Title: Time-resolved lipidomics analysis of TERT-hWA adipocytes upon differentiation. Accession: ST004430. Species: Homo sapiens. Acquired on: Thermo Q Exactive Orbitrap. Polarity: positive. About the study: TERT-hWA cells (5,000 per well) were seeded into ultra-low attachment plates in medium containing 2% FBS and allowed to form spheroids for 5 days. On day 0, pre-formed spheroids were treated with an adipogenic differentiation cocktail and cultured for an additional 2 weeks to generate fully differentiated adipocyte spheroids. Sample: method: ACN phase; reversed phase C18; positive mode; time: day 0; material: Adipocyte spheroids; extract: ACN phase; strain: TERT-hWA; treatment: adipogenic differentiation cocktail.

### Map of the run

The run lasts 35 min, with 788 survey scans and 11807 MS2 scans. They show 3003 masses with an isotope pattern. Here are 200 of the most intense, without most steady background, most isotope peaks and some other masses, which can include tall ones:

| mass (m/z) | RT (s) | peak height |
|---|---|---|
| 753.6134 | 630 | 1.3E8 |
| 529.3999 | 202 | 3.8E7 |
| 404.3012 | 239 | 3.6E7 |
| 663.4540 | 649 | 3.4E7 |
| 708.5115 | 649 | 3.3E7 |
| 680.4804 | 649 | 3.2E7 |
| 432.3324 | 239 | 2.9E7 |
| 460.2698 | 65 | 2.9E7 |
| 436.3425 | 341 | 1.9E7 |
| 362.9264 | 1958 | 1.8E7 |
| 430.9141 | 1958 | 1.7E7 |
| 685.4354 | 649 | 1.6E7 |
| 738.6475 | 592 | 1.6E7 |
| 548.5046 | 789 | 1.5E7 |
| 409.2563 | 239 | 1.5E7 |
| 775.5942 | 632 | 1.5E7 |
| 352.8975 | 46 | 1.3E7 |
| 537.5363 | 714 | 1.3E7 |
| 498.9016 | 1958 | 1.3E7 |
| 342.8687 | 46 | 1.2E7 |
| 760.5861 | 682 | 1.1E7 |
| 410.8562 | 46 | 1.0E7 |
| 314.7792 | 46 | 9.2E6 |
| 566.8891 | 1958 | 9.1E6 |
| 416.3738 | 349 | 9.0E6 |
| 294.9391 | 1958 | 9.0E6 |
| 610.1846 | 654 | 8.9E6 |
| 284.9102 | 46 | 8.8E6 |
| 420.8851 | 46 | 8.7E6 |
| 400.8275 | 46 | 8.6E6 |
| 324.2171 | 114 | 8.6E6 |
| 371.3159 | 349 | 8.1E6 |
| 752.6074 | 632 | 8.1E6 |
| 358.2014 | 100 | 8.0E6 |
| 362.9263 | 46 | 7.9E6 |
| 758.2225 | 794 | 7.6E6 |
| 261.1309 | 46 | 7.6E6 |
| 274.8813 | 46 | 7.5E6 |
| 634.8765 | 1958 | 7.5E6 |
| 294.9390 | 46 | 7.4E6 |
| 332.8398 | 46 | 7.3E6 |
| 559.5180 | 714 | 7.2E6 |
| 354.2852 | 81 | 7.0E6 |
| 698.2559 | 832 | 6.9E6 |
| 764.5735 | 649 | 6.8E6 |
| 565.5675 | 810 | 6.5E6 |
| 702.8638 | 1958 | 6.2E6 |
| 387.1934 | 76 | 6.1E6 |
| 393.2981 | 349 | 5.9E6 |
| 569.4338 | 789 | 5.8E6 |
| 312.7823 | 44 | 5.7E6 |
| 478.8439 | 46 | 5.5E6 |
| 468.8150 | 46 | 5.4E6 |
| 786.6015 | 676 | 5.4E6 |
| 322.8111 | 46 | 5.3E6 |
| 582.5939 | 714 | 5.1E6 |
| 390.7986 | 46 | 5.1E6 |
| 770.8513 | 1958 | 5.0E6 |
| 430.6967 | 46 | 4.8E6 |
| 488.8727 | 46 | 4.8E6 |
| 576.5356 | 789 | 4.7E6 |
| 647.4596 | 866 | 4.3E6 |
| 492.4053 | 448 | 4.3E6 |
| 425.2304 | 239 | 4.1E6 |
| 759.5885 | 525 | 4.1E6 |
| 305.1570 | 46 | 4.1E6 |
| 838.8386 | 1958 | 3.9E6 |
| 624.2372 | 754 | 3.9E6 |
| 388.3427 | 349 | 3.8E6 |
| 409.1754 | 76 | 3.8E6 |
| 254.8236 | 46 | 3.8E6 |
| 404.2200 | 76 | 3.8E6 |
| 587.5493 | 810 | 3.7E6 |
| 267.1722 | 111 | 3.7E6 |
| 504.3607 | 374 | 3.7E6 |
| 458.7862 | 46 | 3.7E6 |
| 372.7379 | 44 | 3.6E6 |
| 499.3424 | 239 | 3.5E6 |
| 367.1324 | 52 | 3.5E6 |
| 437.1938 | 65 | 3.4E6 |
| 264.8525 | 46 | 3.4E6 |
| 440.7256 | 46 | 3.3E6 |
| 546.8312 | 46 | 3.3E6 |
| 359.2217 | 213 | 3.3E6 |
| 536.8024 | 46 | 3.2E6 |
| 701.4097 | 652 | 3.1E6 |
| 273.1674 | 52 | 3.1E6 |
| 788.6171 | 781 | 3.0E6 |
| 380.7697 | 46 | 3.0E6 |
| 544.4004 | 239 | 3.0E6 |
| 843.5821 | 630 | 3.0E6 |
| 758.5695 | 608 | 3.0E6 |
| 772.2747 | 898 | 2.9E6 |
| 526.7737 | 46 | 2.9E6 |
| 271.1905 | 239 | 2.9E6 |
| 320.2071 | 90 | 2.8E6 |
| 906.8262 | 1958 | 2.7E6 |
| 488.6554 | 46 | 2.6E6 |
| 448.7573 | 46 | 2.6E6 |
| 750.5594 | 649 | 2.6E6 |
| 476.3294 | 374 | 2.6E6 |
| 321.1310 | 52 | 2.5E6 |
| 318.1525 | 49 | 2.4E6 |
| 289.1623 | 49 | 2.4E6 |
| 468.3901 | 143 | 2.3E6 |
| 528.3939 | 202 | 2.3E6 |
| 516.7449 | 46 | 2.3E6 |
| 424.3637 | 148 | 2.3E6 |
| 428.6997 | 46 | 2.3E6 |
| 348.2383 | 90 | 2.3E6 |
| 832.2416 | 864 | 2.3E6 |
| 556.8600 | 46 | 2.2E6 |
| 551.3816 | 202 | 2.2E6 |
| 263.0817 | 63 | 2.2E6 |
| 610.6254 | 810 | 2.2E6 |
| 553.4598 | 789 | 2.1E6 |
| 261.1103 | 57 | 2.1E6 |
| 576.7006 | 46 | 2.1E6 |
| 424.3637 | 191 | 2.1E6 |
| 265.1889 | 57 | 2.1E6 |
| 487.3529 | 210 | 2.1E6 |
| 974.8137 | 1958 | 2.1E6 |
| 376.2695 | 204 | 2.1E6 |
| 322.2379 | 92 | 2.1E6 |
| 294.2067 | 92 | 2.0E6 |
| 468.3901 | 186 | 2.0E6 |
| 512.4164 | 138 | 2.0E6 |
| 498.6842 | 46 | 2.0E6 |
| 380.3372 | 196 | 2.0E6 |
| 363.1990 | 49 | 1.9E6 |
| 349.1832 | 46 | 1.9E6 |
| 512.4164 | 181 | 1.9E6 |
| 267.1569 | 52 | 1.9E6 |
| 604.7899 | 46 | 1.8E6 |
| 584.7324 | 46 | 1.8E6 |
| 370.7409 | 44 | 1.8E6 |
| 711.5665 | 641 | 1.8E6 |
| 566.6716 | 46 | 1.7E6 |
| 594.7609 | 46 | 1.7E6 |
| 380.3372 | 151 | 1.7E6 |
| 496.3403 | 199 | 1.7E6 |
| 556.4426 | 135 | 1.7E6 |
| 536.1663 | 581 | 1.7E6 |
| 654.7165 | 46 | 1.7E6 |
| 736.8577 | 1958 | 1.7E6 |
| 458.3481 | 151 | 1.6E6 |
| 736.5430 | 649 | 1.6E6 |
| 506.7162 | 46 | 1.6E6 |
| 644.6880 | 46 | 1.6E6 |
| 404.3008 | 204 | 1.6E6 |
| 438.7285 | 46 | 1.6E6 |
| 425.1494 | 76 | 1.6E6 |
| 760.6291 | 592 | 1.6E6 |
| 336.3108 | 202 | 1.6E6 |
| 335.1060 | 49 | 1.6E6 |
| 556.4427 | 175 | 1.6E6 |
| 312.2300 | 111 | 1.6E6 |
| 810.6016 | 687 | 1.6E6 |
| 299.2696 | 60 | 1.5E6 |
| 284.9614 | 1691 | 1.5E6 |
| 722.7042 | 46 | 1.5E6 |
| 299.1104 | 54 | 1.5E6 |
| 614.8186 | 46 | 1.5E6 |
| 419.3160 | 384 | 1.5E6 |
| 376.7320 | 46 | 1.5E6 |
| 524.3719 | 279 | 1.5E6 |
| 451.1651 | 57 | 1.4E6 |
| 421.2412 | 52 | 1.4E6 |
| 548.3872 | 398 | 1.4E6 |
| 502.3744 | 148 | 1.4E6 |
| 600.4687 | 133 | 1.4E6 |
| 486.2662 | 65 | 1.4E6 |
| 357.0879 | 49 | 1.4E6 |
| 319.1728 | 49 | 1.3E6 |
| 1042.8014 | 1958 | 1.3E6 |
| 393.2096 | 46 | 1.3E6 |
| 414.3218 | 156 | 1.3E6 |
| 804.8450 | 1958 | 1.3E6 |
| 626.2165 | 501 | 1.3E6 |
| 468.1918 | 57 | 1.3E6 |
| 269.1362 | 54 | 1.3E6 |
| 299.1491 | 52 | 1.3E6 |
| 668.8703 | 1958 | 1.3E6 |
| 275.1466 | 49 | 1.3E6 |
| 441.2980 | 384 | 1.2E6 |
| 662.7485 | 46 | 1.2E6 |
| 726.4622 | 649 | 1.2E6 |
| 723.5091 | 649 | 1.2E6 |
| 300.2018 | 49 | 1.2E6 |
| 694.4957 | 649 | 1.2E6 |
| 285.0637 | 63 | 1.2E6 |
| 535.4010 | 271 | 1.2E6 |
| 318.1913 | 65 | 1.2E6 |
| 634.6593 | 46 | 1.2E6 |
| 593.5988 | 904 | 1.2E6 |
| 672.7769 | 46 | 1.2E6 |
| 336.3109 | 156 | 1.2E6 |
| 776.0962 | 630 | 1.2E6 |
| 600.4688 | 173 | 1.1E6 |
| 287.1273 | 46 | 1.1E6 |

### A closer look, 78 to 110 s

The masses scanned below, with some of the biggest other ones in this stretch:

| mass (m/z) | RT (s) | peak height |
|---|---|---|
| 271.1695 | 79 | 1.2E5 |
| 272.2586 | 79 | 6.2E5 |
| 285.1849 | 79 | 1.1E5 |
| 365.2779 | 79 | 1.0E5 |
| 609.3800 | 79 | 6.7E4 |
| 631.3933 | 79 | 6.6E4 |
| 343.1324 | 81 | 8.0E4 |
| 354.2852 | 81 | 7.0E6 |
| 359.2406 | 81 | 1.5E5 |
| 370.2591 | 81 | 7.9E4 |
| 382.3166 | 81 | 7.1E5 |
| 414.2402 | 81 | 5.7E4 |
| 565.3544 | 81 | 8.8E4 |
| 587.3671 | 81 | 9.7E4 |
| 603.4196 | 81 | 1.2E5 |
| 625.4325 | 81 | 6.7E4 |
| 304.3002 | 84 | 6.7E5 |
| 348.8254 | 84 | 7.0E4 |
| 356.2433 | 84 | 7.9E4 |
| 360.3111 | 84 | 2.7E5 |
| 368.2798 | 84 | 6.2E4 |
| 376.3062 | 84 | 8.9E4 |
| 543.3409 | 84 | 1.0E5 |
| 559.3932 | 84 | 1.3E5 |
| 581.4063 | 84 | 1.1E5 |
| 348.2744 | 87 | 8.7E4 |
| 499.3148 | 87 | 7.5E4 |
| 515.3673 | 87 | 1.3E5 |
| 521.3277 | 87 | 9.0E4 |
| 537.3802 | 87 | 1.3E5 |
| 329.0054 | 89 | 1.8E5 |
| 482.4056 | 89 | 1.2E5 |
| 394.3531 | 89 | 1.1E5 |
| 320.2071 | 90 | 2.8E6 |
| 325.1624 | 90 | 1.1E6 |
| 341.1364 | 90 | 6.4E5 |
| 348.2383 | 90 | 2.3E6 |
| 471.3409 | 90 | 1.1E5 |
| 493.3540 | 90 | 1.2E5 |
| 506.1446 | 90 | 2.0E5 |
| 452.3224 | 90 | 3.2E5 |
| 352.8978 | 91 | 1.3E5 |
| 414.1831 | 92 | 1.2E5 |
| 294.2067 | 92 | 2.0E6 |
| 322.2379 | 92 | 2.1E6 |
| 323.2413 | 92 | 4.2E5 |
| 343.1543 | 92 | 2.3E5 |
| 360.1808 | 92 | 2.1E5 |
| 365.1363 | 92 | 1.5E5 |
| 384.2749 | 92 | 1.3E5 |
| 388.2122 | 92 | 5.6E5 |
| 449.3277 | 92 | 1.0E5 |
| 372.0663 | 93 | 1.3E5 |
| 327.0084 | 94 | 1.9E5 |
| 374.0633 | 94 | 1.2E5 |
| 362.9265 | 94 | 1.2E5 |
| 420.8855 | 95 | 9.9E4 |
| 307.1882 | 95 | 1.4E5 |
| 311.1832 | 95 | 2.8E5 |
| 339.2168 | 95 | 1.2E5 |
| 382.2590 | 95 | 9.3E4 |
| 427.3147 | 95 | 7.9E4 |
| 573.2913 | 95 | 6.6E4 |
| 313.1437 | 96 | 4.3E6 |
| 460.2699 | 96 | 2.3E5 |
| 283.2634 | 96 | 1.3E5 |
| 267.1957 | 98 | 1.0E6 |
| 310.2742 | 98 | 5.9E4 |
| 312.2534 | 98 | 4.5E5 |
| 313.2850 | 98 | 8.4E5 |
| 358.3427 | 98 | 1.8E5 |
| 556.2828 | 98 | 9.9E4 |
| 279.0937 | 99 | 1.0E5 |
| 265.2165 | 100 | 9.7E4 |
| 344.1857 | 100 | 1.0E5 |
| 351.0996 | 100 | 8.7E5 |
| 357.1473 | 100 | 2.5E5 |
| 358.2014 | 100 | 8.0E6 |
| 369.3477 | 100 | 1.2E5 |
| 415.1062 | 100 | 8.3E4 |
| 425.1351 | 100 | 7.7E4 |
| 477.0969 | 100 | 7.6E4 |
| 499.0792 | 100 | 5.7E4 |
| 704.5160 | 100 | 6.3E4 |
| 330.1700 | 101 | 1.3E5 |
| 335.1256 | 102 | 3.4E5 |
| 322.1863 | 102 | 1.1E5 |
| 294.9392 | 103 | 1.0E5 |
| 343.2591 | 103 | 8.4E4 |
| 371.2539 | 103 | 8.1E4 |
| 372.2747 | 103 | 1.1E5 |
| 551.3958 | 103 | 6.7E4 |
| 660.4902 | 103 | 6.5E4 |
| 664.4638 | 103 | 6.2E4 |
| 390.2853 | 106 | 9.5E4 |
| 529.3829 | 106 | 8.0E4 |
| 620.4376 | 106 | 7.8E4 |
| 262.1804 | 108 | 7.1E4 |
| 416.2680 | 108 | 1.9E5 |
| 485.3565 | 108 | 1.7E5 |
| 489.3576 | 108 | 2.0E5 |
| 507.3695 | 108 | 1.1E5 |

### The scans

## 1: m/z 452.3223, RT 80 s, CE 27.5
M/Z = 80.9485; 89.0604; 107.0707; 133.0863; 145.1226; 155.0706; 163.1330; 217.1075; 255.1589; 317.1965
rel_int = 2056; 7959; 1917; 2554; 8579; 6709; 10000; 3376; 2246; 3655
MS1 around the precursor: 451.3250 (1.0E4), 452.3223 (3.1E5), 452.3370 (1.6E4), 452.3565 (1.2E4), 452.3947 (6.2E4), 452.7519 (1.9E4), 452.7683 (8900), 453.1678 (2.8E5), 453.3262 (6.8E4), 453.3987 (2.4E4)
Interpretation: [M+NH4]+ of C22H42O8, probably Bis[2-(2-butoxyethoxy)ethyl] hexandioate, CCCCOCCOCCOC(=O)CCCCC(=O)OCCOCCOCCCC.
Possible structures for C22H42O8 [M+NH4]+ (probability):
Bis[2-(2-butoxyethoxy)ethyl] hexandioate, CCCCOCCOCCOC(=O)CCCCC(=O)OCCOCCOCCCC (0.71)
something else (0.29)
Peak assignments:
89.0604 C4H9O2+
107.0707 C4H11O3+
133.0863 C6H13O3+
145.1226 C8H17O2+ (piece *CCOCCOCCCC)
155.0706 C8H11O3+
163.1330 C8H19O3+ (piece *OCCOCCOCCCC)
217.1075 C10H17O5+

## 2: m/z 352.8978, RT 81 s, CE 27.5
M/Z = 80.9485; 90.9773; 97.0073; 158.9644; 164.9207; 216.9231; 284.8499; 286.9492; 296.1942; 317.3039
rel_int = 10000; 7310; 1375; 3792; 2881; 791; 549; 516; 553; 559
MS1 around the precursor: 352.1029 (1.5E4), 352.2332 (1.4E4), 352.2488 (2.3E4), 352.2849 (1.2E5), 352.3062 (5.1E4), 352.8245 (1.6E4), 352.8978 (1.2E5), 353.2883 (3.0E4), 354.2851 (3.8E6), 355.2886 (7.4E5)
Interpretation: Likely inorganic or metal-containing ion.

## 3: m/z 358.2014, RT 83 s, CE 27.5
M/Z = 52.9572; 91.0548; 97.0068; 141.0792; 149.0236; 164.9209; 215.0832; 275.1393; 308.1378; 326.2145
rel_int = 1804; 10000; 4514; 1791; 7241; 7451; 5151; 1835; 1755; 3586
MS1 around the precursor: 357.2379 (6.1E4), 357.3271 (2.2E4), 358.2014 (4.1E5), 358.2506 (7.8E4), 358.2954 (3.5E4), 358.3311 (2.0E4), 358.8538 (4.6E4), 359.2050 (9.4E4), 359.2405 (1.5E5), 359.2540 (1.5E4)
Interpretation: Best ion formula, uncertain: C21H28NO4+. A better scan would help confirm this. Some main peaks are unassigned, so the spectrum may be mixed.

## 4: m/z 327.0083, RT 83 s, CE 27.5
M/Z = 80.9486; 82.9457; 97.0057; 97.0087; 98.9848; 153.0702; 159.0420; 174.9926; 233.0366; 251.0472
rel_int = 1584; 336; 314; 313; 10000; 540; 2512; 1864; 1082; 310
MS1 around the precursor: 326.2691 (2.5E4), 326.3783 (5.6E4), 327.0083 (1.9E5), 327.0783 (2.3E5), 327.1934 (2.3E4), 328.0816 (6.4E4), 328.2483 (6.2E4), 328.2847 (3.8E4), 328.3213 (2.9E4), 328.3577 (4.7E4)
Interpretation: Best ion formula, uncertain: C9H19Cl3O4P+. The spectrum may be mixed.

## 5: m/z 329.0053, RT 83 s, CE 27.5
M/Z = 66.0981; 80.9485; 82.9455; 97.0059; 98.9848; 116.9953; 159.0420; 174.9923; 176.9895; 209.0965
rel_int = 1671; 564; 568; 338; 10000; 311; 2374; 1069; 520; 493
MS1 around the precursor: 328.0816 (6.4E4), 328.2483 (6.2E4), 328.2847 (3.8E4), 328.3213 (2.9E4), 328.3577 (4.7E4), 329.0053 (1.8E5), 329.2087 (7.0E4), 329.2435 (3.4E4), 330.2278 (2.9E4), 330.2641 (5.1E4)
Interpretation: Best ion formula, uncertain: C9H19Cl3O4P+. What was isolated is the M+2 isotope of that ion.

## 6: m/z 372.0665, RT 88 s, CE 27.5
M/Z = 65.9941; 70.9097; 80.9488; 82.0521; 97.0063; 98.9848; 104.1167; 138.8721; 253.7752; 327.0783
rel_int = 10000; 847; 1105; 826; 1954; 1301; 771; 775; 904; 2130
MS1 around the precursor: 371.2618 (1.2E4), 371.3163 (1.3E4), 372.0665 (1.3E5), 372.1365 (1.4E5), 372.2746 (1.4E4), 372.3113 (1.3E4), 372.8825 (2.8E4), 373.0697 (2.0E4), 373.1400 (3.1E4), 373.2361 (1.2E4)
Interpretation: Likely inorganic or metal-containing ion. A better scan would help confirm this. The spectrum may be mixed.

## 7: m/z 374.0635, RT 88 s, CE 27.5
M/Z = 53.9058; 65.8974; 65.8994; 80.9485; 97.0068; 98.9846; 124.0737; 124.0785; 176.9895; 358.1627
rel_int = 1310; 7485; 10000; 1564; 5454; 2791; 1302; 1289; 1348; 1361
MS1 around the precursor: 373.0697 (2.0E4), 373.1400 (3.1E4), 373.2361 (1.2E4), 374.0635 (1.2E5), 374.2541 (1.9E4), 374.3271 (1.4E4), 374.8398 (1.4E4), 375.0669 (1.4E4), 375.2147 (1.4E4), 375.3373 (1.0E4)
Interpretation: Likely inorganic or metal-containing ion. A better scan would help confirm this.

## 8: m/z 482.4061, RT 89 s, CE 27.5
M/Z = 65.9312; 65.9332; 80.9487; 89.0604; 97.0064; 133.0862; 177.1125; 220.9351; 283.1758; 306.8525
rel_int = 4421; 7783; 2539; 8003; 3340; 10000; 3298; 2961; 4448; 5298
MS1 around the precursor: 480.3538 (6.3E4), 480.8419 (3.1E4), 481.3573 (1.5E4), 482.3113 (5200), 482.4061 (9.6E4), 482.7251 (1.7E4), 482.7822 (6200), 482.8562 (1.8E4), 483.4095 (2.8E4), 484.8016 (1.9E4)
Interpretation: Ion C25H56NO7+, likely [M+NH4]+ of C25H52O7; structure open. Some main peaks are unassigned, so the spectrum may be mixed.

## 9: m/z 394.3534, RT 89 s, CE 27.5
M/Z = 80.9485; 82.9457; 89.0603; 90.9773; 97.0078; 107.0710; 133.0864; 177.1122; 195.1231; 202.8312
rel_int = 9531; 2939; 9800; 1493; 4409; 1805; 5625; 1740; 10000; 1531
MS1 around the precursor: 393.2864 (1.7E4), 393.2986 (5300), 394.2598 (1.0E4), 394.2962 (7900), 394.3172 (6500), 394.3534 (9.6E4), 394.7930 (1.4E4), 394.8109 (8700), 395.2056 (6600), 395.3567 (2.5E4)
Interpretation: Ion C21H48NO5+, likely [M+NH4]+ of C21H44O5; structure open. Class: Organooxygen compounds.
Possible structures for C21H44O5 [M+NH4]+ (probability):
2-[2-[2-(2-tridecoxyethoxy)ethoxy]ethoxy]ethanol, CCCCCCCCCCCCCOCCOCCOCCOCCO (0.23)
CCCCCCCCCCCC(C)OCCOCCOCCOCCO (in silico) (0.04)
something else (0.73)
Peak assignments:
107.0710 C4H11O3+
195.1231 C8H19O5+

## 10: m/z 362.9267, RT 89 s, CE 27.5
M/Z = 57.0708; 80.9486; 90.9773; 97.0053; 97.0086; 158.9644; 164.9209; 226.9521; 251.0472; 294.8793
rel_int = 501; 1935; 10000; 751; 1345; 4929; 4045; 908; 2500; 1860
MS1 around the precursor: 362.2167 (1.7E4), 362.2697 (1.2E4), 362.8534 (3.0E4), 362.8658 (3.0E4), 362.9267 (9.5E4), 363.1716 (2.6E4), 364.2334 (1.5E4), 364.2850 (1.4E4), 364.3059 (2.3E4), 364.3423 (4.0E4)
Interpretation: Likely salt cluster ion. The spectrum may be mixed.

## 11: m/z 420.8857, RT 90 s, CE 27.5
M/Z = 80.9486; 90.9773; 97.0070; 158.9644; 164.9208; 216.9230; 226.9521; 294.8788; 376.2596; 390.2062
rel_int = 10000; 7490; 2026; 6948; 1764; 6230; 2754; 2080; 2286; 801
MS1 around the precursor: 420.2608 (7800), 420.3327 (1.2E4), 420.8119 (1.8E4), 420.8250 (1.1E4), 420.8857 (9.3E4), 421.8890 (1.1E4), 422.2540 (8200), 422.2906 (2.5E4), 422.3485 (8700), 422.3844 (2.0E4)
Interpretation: Likely inorganic or metal-containing ion.

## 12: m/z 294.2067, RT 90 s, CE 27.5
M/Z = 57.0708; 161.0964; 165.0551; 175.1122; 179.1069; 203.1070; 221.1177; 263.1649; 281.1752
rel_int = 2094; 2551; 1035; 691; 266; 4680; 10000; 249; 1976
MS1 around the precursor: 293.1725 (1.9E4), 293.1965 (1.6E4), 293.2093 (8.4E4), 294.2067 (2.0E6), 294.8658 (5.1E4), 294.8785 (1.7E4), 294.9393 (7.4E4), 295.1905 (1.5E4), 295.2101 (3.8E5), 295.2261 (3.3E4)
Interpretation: Ion formula C17H28NO3+; adduct and structure open. Class: Benzene and substituted derivatives.
Peak assignments:
57.0708 C4H9+
161.0964 C11H13O+
165.0551 C9H9O3+
175.1122 C12H15O+
221.1177 C13H17O3+ (C4H11N lost)

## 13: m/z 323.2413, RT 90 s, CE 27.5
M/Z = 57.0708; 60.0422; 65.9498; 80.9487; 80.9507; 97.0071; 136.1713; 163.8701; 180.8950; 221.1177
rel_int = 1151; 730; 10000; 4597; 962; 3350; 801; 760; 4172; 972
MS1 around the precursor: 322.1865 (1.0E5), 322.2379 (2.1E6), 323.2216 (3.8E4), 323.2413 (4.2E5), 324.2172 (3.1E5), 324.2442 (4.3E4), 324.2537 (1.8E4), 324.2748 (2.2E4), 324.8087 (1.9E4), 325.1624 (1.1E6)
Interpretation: Best ion formula, uncertain: C19H32NO3+. What was isolated is the M+1 isotope of that ion.

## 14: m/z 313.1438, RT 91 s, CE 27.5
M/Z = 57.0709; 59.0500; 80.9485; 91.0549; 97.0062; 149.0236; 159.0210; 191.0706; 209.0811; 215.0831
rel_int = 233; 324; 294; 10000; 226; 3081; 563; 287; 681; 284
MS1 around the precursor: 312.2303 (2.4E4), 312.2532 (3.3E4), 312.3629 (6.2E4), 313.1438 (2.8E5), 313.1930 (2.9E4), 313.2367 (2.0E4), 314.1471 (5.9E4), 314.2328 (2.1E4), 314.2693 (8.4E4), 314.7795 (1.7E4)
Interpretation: Likely Benzyl butyl phthalate, CCCCOC(=O)c1ccccc1C(=O)OCc1ccccc1 or a close isomer (C19H20O4, [M+H]+). Class: Benzene and substituted derivatives.
Peak assignments:
91.0549 C7H7+
149.0236 C8H5O3+
209.0811 C11H13O4+

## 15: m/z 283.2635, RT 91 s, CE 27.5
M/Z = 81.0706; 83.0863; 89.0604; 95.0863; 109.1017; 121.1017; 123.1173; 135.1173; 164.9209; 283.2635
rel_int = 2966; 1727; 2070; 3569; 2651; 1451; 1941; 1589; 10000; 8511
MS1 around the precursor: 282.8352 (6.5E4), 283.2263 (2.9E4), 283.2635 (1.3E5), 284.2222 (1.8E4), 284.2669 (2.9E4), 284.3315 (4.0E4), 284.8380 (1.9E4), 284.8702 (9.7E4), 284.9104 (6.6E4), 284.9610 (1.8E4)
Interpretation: Ion C18H35O2+, likely [M+H]+ of C18H34O2; structure open. The spectrum may be mixed.
Peak assignments:
81.0706 C6H9+
83.0863 C6H11+
95.0863 C7H11+
109.1017 C8H13+
121.1017 C9H13+
123.1173 C9H15+
135.1173 C10H15+
283.2635 precursor

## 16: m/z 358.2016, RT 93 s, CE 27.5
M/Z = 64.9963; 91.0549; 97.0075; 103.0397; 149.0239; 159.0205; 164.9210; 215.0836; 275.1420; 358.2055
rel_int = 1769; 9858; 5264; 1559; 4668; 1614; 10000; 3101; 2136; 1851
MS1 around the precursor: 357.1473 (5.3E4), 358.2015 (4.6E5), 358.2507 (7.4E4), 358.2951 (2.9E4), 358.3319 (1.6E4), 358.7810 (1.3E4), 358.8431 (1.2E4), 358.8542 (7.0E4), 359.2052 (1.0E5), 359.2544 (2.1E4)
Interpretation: Best ion formula, uncertain: C21H28NO4+. A better scan would help confirm this. Some main peaks are unassigned, so the spectrum may be mixed.

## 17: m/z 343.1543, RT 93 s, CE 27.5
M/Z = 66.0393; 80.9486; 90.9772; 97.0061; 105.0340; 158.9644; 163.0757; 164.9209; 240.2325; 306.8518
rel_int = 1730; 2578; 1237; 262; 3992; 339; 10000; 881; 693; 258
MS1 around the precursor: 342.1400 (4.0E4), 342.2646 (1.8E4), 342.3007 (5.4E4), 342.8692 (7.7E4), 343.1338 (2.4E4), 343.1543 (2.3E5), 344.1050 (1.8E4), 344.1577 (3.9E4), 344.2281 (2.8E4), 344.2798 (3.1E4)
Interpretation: Ion formula C20H23O5+; adduct and structure open. Another ion of the same compound would help confirm this.
Peak assignments:
105.0340 C7H5O+
163.0757 C10H11O2+

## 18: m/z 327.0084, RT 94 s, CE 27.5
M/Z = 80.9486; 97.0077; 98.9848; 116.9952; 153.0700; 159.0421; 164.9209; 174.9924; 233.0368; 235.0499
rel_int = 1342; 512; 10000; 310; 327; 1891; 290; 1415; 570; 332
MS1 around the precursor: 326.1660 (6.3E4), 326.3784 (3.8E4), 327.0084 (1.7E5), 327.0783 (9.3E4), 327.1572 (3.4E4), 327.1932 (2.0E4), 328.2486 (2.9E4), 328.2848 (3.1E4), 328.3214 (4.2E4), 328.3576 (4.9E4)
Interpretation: Best ion formula, uncertain: C9H19Cl3O4P+. The spectrum may be mixed.

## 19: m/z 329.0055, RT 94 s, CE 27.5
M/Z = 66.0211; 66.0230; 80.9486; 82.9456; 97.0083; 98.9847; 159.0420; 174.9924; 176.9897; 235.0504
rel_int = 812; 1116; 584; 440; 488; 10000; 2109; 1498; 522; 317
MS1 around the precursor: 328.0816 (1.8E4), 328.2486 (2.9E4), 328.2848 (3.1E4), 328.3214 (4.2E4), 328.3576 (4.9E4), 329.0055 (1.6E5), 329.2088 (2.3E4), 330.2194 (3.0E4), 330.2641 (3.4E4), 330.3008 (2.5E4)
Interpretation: Best ion formula, uncertain: C9H19Cl3O4P+. What was isolated is the M+2 isotope of that ion.

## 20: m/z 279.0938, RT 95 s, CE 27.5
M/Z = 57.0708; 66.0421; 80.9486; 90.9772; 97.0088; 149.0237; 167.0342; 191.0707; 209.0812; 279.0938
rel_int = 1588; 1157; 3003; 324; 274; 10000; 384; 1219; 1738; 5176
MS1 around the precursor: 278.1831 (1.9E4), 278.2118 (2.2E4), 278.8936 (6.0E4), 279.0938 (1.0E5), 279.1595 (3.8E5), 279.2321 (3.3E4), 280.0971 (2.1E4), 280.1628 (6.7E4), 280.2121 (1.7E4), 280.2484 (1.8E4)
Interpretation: Best ion formula, uncertain: C18H16OP+. This spectrum alone may not be enough to confirm it. Some main peaks are unassigned, so the spectrum may be mixed. The spectrum may be mixed.

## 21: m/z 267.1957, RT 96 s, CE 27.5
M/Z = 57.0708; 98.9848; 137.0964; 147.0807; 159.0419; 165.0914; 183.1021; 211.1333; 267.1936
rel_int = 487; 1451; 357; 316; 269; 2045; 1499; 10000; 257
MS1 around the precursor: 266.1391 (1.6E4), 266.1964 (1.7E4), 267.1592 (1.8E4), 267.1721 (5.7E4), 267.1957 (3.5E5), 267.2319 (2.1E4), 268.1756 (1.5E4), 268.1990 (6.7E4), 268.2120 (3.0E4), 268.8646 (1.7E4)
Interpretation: Ion formula C16H27O3+; adduct and structure open.
Peak assignments:
57.0708 C4H9+
165.0914 C10H13O2+
183.1021 C10H15O3+ (C6H12 lost)
211.1333 C12H19O3+ (C4H8 lost)
267.1936 precursor

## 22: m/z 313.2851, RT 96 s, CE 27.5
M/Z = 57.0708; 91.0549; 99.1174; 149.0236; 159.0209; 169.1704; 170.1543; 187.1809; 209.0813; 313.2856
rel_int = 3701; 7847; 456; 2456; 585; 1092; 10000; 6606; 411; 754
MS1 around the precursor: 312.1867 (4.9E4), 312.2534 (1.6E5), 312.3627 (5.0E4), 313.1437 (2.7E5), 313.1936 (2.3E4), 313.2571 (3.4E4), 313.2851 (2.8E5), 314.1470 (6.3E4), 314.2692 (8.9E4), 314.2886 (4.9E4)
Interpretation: Ion C18H37N2O2+, likely [M+H]+ of C18H36N2O2; structure open.
Peak assignments:
57.0708 C4H9+
91.0549 C7H7+
99.1174 C7H15+
169.1704 C10H21N2+
170.1543 C10H20NO+
187.1809 C10H23N2O+
313.2856 precursor

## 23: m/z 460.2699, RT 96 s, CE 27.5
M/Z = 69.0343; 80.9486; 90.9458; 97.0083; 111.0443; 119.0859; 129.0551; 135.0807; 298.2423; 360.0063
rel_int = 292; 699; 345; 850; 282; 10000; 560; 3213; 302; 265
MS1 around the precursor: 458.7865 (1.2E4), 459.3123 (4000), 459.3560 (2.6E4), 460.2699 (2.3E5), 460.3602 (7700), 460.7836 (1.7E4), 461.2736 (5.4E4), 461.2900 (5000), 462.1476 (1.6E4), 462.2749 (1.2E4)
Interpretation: By mass alone: 135.0807 C9H11O+, 129.0551 C6H9O3+, 119.0859 C9H11+. No confident formula. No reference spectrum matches.

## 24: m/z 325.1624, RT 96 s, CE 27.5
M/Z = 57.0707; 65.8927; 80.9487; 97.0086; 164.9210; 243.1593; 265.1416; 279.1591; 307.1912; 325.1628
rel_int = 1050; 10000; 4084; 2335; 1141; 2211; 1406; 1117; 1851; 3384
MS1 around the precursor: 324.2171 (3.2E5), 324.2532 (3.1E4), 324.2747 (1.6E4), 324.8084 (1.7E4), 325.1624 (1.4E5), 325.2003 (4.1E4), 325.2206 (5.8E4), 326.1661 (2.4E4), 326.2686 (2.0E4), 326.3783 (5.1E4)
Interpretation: Ion formula C15H26NaO6+; adduct and structure open. Another ion of the same compound would help confirm this. Some main peaks are unassigned, so the spectrum may be mixed. The spectrum may be mixed.

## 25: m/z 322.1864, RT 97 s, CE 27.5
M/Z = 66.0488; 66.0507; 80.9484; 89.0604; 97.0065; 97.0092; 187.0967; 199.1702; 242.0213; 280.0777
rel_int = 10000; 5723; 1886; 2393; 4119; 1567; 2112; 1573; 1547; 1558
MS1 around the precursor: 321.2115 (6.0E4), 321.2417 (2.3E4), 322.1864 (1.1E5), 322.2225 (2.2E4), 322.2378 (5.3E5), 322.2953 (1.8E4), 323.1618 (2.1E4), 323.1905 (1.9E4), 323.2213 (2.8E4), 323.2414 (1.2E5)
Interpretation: By mass alone: 89.0604 C4H9O2+. No confident formula. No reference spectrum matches. The spectrum may be mixed.

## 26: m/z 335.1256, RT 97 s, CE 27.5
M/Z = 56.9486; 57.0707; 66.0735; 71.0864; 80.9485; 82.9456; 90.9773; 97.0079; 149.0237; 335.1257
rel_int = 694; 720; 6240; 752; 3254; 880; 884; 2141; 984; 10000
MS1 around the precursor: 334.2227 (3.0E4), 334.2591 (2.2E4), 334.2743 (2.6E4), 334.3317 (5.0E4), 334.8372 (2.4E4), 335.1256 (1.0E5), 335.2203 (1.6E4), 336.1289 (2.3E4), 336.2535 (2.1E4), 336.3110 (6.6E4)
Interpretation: Ion formula C19H20NaO4+; adduct and structure open. Another ion of the same compound would help confirm this.

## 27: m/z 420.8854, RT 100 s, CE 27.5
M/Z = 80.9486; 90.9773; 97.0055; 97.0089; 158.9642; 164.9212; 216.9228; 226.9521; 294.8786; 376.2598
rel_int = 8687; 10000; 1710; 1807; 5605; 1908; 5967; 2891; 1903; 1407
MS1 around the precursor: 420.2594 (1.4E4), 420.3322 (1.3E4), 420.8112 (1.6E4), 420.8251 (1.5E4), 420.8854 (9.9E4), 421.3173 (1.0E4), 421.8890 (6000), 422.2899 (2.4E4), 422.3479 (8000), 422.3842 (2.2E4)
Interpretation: Likely inorganic or metal-containing ion.

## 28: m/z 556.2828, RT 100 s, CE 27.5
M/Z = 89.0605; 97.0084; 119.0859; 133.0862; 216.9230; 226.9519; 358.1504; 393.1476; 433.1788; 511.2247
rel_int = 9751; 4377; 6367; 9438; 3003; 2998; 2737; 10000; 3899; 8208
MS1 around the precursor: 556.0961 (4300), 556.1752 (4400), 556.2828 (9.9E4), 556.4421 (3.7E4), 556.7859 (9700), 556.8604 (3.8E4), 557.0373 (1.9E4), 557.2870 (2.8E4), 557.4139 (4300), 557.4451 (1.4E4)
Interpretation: Mass differences fit C2H7N to 511.2247. By mass alone: 133.0862 C6H13O3+, 119.0859 C9H11+. No confident formula. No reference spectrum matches.

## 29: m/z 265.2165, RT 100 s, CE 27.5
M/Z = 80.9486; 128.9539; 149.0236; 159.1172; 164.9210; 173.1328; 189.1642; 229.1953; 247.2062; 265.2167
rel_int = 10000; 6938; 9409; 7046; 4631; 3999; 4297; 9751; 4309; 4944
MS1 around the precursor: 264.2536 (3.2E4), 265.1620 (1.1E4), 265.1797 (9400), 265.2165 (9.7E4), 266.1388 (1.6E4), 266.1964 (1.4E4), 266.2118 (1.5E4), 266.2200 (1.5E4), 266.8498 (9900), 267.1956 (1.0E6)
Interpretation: Ion formula C17H29O2+; adduct and structure open.

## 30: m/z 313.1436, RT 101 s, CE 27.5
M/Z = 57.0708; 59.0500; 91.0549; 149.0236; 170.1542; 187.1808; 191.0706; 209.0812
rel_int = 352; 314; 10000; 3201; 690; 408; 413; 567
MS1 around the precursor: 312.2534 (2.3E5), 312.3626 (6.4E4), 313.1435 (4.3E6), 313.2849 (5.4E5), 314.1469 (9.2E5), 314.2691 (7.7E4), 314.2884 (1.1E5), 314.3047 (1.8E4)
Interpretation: Likely Benzyl butyl phthalate, CCCCOC(=O)c1ccccc1C(=O)OCc1ccccc1 or a close isomer (C19H20O4, [M+H]+). Class: Benzene and substituted derivatives.
Peak assignments:
91.0549 C7H7+
149.0236 C8H5O3+
191.0706 C11H11O3+
209.0812 C11H13O4+

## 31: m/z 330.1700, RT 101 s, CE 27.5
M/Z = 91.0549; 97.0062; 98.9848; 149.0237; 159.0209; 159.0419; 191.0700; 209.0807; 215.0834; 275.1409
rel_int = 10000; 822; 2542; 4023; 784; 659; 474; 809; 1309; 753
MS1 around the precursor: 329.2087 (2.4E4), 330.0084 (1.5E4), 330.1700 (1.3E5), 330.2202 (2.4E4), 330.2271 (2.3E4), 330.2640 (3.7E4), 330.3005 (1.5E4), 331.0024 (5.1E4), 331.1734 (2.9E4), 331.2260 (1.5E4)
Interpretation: [M+NH4]+ of C19H20O4; a weak lead is Benzyl butyl phthalate, CCCCOC(=O)c1ccccc1C(=O)OCc1ccccc1 or something close to it. Another ion of the same compound would help confirm this. The spectrum may be mixed.
Peak assignments:
91.0549 C7H7+
149.0237 C8H5O3+
191.0700 C11H11O3+
209.0807 C11H13O4+

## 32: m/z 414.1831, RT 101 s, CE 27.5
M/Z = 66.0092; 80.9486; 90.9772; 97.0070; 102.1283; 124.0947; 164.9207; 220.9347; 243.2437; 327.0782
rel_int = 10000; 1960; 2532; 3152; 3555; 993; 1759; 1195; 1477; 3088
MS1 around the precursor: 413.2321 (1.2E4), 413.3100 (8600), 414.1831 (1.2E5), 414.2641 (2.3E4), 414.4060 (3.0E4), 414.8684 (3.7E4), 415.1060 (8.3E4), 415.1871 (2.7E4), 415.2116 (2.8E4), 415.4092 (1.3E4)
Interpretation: By mass alone: 102.1283 C6H16N+. No confident formula. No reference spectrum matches.

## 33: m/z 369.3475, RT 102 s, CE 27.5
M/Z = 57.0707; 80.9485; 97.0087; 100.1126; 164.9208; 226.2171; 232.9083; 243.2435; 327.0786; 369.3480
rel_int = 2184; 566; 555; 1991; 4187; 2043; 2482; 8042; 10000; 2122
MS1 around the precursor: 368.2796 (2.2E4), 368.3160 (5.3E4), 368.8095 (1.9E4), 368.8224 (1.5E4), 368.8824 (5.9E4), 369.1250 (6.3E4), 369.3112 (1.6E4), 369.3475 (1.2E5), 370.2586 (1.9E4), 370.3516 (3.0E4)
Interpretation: Best ion formula, uncertain: C22H45N2O2+. Some main peaks are unassigned, so the spectrum may be mixed. The spectrum may be mixed.

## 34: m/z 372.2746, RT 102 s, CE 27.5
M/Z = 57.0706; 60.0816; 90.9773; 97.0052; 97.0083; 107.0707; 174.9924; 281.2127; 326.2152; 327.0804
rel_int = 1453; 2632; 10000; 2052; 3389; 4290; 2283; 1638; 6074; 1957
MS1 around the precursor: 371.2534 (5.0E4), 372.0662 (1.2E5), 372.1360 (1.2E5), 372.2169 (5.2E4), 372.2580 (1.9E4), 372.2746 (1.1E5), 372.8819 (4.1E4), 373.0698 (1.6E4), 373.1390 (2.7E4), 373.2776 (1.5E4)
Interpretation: By mass alone: 107.0707 C4H11O3+. No confident formula. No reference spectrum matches. The spectrum may be mixed.

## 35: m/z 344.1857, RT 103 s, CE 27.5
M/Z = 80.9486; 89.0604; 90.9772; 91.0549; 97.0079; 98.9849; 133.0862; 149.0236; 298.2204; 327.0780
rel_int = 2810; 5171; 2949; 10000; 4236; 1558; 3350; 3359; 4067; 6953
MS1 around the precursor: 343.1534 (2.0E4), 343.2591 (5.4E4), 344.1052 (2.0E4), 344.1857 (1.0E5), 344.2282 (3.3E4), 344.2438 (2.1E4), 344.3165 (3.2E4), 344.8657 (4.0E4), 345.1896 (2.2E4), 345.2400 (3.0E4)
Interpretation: Best ion formula, uncertain: C20H26NO4+. A better scan would help confirm this. Some main peaks are unassigned, so the spectrum may be mixed. The spectrum may be mixed.

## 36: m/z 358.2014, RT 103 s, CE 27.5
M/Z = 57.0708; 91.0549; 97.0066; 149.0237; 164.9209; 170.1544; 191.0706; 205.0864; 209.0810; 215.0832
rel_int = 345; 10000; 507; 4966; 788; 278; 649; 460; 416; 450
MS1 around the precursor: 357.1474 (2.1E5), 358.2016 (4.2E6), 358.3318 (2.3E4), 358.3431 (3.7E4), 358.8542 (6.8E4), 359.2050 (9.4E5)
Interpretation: Ion C21H28NO4+, likely [M+NH4]+ of C21H24O4; structure open. Class: Benzene and substituted derivatives.
Possible structures for C21H24O4 [M+NH4]+ (probability):
1-O-butyl 2-O-(1-phenylpropyl) benzene-1,2-dicarboxylate, CCCCOC(=O)c1ccccc1C(=O)OC(CC)c1ccccc1 (0.11)
1-O-butyl 2-O-(3-phenylpropyl) benzene-1,2-dicarboxylate, CCCCOC(=O)c1ccccc1C(=O)OCCCc1ccccc1 (0.06)
1-O-butyl 3-O-(3-phenylpropyl) benzene-1,3-dicarboxylate, CCCCOC(=O)c1cccc(C(=O)OCCCc2ccccc2)c1 (0.03)
something else (0.80)
Peak assignments:
91.0549 C7H7+
149.0237 C8H5O3+
191.0706 C11H11O3+
205.0864 C12H13O3+
209.0810 C11H13O4+

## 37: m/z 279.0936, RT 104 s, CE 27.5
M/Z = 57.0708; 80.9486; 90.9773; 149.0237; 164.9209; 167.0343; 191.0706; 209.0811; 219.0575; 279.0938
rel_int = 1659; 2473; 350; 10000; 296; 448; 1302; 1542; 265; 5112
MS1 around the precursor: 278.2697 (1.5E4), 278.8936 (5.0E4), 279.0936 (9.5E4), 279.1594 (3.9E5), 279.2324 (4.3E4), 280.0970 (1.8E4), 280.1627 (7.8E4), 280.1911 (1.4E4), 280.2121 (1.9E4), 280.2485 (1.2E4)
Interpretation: Best ion formula, uncertain: C18H16OP+. This spectrum alone may not be enough to confirm it. Some main peaks are unassigned, so the spectrum may be mixed. The spectrum may be mixed.

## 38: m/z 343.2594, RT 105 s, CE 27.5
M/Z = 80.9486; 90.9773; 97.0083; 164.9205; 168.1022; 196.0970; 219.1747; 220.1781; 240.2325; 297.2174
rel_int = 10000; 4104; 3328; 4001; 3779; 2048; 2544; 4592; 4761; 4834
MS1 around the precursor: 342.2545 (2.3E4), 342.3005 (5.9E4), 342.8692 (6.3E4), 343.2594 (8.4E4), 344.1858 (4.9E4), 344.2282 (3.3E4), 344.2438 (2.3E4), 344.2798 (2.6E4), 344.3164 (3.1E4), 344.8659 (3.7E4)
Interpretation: Best ion formula, uncertain: C18H35N2O4+. This spectrum alone may not be enough to confirm it. The spectrum may be mixed.

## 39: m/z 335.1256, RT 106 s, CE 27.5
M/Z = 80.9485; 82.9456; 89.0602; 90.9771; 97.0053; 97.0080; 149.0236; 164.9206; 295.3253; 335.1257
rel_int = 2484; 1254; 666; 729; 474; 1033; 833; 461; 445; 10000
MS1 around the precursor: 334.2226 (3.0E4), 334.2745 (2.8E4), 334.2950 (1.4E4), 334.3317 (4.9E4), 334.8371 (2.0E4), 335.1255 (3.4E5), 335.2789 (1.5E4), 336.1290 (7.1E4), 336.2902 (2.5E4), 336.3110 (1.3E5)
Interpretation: Ion formula C19H20NaO4+; adduct and structure open. Another ion of the same compound would help confirm this.

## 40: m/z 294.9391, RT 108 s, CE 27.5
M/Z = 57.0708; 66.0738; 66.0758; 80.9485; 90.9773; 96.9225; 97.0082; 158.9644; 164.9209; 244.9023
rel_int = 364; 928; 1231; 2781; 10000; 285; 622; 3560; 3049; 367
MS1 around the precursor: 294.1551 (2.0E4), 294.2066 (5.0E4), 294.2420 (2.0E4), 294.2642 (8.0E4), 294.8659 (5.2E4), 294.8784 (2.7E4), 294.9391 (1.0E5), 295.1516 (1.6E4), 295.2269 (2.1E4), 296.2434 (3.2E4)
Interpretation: Likely salt cluster ion. The spectrum may be mixed.

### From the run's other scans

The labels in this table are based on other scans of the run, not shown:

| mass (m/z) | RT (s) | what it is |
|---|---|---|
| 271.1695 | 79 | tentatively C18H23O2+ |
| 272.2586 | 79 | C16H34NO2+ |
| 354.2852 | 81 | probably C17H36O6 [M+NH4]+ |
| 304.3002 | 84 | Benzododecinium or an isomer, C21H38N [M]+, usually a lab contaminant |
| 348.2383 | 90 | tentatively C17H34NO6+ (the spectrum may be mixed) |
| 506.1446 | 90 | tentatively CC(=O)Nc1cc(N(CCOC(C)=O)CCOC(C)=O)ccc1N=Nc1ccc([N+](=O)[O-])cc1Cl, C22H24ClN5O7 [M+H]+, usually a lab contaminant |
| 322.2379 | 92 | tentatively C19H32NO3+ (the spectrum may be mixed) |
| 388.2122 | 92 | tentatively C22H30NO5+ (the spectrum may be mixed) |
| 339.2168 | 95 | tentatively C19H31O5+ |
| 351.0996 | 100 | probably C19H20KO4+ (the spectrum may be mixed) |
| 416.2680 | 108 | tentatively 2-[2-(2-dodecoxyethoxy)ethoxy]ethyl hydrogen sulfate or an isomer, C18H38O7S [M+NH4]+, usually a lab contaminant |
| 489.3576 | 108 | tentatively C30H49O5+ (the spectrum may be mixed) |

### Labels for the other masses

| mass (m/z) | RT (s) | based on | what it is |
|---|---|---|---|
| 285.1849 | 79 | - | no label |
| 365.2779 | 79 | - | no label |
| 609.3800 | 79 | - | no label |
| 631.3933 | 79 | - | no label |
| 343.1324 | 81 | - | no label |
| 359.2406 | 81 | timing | probably [M+Na]+ of the molecule that gives 354.2852 (C17H36O6) |
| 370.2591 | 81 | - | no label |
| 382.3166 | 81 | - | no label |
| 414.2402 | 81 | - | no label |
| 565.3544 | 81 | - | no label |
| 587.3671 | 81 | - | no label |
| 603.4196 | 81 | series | likely a PEG-type polymer or detergent, one of a series with steps of C2H4O |
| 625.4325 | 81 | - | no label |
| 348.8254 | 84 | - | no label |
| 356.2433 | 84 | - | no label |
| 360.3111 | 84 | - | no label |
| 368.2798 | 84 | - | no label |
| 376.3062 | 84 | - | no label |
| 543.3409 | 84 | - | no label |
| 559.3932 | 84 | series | likely a PEG-type polymer or detergent, one of a series with steps of C2H4O |
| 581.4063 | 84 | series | likely a PEG-type polymer or detergent, one of a series with steps of C2H4O |
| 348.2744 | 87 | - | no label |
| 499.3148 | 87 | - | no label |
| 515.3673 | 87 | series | likely a PEG-type polymer or detergent, one of a series with steps of C2H4O |
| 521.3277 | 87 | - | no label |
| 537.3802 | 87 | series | likely a PEG-type polymer or detergent, one of a series with steps of C2H4O |
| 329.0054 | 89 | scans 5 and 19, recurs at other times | perhaps an isotope peak of C9H19Cl3O4P+ (perhaps background, or a peak's tail) |
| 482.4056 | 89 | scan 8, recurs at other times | probably C25H52O7 [M+NH4]+ (the spectrum may be mixed) (perhaps background, or a peak's tail) |
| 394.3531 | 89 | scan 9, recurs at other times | probably C21H44O5 [M+NH4]+ (perhaps background, or a peak's tail) |
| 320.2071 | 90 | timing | probably [M+NH4]+ of the molecule that gives 325.1624 (C15H26O6) |
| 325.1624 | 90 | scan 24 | probably C15H26NaO6+ (the spectrum may be mixed), which with 320.2071 and 341.1364 fits [M+Na]+ of C15H26O6 |
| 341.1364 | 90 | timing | probably [M+K]+ of the molecule that gives 325.1624 (C15H26O6) |
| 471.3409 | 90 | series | likely a PEG-type polymer or detergent, one of a series with steps of C2H4O |
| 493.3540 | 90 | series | likely a PEG-type polymer or detergent, one of a series with steps of C2H4O |
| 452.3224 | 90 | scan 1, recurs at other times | likely Bis[2-(2-butoxyethoxy)ethyl] hexandioate, C22H42O8 [M+NH4]+, usually a lab contaminant (perhaps background, or a peak's tail) |
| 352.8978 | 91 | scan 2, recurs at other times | probably an inorganic or metal-containing ion (perhaps background, or a peak's tail) |
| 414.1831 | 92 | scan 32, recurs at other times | no label (perhaps background, or a peak's tail) |
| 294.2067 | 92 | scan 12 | C17H28NO3+ |
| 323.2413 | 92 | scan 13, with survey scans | probably an isotope peak of 322.2379 |
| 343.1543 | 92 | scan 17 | probably C20H23O5+, which with 365.1363 and 360.1808 fits [M+H]+ of C20H22O5 |
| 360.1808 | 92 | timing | probably [M+NH4]+ of the molecule that gives 343.1543 (C20H22O5) |
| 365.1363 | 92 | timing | probably [M+Na]+ of the molecule that gives 343.1543 (C20H22O5) |
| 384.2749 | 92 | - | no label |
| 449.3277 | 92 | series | likely a PEG-type polymer or detergent, one of a series with steps of C2H4O |
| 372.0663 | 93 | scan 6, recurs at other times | probably an inorganic or metal-containing ion (perhaps background, or a peak's tail) |
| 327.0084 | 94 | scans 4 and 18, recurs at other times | tentatively C9H19Cl3O4P+ (the spectrum may be mixed) (perhaps background, or a peak's tail) |
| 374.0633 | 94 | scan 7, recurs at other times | probably an inorganic or metal-containing ion (perhaps background, or a peak's tail) |
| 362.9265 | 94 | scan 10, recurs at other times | probably a salt cluster ion (perhaps background, or a peak's tail) |
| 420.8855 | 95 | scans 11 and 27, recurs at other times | probably an inorganic or metal-containing ion (perhaps background, or a peak's tail) |
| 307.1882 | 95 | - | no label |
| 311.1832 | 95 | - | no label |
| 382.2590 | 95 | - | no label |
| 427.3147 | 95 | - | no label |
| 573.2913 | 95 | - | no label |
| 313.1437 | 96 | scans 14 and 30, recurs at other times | likely Benzyl butyl phthalate or an isomer, C19H20O4 [M+H]+, usually a lab contaminant (perhaps background, or a peak's tail) |
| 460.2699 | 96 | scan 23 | no label |
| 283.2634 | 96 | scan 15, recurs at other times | probably C18H34O2 [M+H]+ (the spectrum may be mixed) (perhaps background, or a peak's tail) |
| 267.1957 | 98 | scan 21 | C16H27O3+ |
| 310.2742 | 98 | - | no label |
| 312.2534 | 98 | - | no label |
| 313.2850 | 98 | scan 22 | probably C18H36N2O2 [M+H]+ |
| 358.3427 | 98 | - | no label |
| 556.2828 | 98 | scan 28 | no label |
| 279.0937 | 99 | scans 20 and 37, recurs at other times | tentatively C18H16OP+ (the spectrum may be mixed) (perhaps background, or a peak's tail) |
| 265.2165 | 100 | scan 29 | probably C17H29O2+ |
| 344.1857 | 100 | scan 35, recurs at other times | tentatively C20H26NO4+ (the spectrum may be mixed) (perhaps background, or a peak's tail) |
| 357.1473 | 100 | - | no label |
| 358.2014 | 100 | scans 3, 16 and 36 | probably C21H24O4 [M+NH4]+ |
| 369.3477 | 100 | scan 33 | tentatively C22H45N2O2+ (the spectrum may be mixed) |
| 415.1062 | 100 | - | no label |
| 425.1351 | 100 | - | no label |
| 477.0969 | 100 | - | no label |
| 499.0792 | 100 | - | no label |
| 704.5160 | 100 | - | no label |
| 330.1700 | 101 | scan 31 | tentatively Benzyl butyl phthalate or an isomer, C19H20O4 [M+NH4]+ (the spectrum may be mixed), usually a lab contaminant |
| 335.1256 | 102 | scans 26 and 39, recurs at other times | probably C19H20NaO4+ (perhaps background, or a peak's tail) |
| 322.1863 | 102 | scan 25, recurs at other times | no label (perhaps background, or a peak's tail) |
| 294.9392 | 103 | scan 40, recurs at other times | probably a salt cluster ion (perhaps background, or a peak's tail) |
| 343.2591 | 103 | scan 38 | tentatively C18H35N2O4+ (the spectrum may be mixed) |
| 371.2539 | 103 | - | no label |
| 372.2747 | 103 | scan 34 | no label |
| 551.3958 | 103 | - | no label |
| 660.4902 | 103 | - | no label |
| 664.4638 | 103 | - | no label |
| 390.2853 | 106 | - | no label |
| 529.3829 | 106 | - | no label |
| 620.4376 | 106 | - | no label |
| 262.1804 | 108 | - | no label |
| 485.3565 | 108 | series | likely a PEG-type polymer or detergent, one of a series with steps of C2H4O |
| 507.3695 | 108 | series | likely a PEG-type polymer or detergent, one of a series with steps of C2H4O |

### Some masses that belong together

- At 81 s, 2 masses probably come from one molecule, C17H36O6: 354.2852 [M+NH4]+ and 359.2406 [M+Na]+.
- At 90 s, 3 masses probably come from one molecule, C15H26O6: 325.1624 [M+Na]+, 320.2071 [M+NH4]+ and 341.1364 [M+K]+.
- At 92 s, 3 masses probably come from one molecule, C20H22O5: 343.1543 [M+H]+, 365.1363 [M+Na]+ and 360.1808 [M+NH4]+.